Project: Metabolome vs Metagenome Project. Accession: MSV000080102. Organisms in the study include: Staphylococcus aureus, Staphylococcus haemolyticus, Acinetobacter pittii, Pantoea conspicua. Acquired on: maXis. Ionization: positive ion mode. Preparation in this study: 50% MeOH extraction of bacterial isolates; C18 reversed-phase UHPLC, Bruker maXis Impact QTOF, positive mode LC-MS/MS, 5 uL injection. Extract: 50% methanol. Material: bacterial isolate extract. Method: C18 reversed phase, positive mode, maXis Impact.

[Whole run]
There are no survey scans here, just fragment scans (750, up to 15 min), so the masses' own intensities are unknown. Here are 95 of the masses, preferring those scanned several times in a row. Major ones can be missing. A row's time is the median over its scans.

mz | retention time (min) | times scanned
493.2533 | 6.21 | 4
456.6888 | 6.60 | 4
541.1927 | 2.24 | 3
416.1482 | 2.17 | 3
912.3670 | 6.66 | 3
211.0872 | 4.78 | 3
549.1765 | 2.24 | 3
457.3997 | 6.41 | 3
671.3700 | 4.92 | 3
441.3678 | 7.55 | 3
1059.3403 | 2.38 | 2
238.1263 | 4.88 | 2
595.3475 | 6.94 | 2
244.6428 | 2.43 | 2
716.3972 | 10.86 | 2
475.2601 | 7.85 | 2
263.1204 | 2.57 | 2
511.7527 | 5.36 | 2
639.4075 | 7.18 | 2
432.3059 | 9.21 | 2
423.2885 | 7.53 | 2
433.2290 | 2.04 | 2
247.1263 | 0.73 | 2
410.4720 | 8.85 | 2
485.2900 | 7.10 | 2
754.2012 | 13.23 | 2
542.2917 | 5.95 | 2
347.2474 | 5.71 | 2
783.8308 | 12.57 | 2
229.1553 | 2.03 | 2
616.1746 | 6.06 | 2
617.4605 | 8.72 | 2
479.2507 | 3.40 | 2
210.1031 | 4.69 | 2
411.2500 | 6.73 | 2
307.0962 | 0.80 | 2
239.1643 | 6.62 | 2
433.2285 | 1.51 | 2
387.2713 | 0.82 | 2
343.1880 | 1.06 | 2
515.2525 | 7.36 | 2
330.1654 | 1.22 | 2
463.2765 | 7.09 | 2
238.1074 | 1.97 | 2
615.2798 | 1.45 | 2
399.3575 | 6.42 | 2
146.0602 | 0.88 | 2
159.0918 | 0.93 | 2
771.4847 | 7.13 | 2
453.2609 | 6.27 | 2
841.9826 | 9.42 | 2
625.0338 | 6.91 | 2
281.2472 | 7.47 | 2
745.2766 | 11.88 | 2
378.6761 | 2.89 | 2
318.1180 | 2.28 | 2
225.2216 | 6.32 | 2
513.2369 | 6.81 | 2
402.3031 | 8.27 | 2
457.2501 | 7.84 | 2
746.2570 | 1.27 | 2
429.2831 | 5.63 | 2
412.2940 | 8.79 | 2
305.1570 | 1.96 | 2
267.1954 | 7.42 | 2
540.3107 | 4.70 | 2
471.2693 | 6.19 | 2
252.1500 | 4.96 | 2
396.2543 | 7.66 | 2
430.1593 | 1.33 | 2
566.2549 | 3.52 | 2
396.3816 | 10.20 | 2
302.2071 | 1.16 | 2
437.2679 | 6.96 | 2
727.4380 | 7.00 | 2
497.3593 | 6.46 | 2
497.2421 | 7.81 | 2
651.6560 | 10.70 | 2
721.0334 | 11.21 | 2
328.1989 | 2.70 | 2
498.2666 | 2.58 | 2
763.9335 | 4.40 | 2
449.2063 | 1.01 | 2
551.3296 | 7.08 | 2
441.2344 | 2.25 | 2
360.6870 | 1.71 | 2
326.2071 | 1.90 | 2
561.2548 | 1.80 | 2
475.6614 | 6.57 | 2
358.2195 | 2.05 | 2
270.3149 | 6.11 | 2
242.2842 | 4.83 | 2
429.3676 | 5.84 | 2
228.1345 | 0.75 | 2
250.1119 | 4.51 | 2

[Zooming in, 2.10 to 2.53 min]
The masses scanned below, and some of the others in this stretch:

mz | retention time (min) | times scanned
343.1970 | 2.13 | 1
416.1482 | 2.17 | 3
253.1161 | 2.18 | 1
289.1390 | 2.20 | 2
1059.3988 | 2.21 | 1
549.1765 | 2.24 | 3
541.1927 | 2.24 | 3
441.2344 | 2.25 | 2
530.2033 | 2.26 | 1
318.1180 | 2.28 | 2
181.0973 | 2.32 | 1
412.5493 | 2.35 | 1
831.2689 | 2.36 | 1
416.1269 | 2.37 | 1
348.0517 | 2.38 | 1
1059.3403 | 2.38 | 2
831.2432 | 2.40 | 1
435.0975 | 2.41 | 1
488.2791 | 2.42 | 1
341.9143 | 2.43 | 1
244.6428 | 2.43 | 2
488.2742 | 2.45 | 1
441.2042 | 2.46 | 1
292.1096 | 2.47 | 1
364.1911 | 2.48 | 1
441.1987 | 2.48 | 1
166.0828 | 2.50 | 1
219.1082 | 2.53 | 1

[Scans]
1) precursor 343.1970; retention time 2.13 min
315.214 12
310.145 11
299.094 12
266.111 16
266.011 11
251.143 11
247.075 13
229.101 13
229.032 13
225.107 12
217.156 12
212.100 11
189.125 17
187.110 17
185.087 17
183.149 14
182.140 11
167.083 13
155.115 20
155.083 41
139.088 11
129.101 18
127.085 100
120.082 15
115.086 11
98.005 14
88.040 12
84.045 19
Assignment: Ion formula probably C15H27N4O5+. This scan alone may not settle the call.

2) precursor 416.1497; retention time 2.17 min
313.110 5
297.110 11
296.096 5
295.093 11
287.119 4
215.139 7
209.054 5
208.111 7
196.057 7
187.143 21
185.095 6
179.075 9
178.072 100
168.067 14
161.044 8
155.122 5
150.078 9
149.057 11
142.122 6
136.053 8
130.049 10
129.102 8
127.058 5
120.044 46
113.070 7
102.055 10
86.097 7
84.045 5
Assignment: By mass alone: 130.049 C5H8NO3+, 129.102 C6H13N2O+, 113.070 C5H9N2O+, 102.055 C4H8NO2+, 86.097 C5H12N+.

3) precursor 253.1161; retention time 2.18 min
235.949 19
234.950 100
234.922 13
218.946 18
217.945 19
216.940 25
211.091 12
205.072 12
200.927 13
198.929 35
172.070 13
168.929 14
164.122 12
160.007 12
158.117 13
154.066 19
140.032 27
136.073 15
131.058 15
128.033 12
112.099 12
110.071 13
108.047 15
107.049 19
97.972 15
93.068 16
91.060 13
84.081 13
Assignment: By mass alone: 128.033 C5H6NO3+, 84.081 C5H10N+.

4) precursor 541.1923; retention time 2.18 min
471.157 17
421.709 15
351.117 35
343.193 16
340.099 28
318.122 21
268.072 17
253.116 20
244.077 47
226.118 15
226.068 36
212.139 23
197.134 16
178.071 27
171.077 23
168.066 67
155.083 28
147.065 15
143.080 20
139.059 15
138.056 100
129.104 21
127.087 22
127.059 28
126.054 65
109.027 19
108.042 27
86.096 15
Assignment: By mass alone: 168.066 C8H10NO3+, 127.087 C6H11N2O+, 86.096 C5H12N+. Often a marker: 86.096 (leucine or isoleucine immonium); isomers are possible.

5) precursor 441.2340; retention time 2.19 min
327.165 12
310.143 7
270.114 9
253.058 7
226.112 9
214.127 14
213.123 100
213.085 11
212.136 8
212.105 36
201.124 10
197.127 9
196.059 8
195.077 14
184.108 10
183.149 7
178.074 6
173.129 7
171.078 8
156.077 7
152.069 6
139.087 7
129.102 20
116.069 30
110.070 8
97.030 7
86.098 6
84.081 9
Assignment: By mass alone: 139.087 C7H11N2O+, 129.102 C6H13N2O+, 84.081 C5H10N+.

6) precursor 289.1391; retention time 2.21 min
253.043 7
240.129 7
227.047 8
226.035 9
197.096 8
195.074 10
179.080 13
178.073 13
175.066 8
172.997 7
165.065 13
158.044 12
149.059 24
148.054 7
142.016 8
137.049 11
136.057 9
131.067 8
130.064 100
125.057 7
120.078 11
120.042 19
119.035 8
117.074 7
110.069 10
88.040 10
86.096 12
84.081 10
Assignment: By mass alone: 88.040 C3H6NO2+, 86.096 C5H12N+, 84.081 C5H10N+. Formula candidates: C12H21N2O6+, score 0.30.

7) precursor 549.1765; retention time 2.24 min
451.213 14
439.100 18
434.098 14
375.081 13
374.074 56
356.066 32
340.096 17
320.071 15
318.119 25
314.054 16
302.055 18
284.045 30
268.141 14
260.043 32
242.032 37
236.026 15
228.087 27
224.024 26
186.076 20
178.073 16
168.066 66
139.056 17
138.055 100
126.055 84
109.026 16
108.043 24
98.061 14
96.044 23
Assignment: By mass alone: 168.066 C8H10NO3+.

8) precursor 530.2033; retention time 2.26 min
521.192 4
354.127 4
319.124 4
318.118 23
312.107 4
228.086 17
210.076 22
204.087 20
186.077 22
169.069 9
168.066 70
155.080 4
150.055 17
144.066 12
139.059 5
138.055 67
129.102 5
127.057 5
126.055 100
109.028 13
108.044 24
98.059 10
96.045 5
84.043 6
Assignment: By mass alone: 168.066 C8H10NO3+, 144.066 C6H10NO3+, 126.055 C6H8NO2+.

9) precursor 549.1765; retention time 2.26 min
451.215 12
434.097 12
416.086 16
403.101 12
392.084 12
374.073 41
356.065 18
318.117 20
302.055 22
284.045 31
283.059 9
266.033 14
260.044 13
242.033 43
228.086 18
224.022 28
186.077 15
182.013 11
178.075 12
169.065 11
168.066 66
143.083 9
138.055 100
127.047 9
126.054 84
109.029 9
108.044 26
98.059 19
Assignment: By mass alone: 168.066 C8H10NO3+, 109.029 C6H5O2+.

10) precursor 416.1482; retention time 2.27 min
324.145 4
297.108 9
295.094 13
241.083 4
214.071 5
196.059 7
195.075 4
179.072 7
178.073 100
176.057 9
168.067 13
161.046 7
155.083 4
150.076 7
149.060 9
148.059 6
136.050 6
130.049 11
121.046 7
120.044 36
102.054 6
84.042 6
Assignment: By mass alone: 130.049 C5H8NO3+, 102.054 C4H8NO2+.

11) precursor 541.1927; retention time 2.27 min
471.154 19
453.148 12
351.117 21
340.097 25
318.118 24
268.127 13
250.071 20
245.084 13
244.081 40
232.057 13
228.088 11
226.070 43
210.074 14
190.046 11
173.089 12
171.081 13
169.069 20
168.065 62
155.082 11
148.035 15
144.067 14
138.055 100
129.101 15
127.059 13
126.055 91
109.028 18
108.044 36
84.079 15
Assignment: By mass alone: 138.055 C7H8NO2+.

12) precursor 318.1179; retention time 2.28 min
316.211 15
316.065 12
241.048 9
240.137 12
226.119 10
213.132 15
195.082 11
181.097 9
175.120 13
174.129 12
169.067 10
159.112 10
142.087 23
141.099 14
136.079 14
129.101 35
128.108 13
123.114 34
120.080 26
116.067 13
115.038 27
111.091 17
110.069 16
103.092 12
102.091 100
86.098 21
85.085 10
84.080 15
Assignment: Neutral losses: C6H8O6 to 142.087, C8H13NO5 to 115.038. By mass alone: 142.087 C7H12NO2+, 120.080 C8H10N+, 111.091 C6H11N2+. Often a marker: 120.080 (phenylalanine immonium); isomers are possible.

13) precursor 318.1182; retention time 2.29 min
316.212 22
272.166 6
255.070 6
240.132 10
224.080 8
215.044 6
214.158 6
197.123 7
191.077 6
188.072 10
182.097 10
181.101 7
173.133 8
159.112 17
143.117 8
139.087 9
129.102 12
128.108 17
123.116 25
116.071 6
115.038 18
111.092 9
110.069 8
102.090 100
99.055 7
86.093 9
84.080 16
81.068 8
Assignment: Ion formula probably C13H20NO8+. Confidence 0.60.
Peak assignments: 84.080 C5H10N+; 102.090 C5H12NO+; 115.038 C5H7O3+; 116.071 C5H10NO2+; 128.108 C7H14NO+

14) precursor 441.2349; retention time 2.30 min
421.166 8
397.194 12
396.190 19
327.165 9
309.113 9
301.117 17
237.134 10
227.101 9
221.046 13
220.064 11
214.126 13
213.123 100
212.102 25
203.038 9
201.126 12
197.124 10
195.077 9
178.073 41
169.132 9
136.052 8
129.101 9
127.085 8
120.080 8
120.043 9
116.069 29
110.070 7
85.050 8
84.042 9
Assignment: By mass alone: 110.070 C5H8N3+.

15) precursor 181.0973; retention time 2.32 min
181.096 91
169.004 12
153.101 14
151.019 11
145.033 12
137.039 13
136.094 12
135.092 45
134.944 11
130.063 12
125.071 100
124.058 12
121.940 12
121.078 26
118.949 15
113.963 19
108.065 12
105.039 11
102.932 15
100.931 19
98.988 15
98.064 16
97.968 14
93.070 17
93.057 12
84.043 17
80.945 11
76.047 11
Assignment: The ion is C9H13N2O2+. Some main peaks are unassigned, so the spectrum may be mixed.

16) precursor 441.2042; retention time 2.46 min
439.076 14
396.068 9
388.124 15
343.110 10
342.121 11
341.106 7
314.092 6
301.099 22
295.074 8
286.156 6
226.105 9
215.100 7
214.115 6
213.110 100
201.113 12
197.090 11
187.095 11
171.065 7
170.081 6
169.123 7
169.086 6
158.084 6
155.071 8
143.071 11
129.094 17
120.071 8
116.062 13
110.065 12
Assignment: By mass alone: 169.123 C10H17O2+, 143.071 C7H11O3+.

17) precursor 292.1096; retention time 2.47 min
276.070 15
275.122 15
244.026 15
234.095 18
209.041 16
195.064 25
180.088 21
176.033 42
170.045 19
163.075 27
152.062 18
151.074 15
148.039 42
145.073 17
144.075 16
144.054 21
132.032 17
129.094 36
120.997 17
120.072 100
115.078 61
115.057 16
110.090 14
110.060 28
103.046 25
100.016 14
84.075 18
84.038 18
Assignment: By mass alone: 110.060 C6H8NO+.

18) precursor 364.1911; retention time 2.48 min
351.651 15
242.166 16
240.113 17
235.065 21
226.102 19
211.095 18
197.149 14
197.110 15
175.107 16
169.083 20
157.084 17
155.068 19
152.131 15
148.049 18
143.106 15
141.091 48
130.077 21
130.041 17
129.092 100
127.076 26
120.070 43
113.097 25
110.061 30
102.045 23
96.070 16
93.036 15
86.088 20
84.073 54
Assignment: Ion formula probably C23H26NO3+. Some main peaks are unassigned, so the spectrum may be mixed.

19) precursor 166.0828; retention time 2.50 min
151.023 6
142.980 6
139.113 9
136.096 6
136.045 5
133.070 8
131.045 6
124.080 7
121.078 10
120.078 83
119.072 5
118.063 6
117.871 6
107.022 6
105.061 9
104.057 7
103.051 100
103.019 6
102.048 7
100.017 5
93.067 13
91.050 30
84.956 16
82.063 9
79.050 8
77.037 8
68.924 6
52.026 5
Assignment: Neutral losses: CH2O2 to 120.078, C2H5NO2 to 91.050.

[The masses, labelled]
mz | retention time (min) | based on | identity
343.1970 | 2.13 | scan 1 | tentatively C15H27N4O5+
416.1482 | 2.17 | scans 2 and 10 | unknown
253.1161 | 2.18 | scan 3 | unknown
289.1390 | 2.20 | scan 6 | unknown
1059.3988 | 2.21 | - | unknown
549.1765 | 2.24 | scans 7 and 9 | unknown
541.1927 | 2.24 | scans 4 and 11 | unknown
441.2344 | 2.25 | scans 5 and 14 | unknown
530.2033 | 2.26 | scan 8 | unknown
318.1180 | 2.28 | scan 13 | tentatively C13H20NO8+
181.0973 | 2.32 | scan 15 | probably C9H13N2O2+ (the spectrum may be mixed)
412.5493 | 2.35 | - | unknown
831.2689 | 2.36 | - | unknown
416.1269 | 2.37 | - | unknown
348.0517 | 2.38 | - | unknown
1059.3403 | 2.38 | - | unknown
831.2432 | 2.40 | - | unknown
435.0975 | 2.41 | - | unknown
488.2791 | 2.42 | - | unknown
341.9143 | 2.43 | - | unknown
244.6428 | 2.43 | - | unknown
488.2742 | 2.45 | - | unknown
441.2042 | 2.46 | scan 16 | unknown
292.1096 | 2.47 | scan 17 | unknown
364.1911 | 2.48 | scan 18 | tentatively C23H26NO3+ (the spectrum may be mixed)
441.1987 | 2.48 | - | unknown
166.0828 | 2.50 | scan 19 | unknown
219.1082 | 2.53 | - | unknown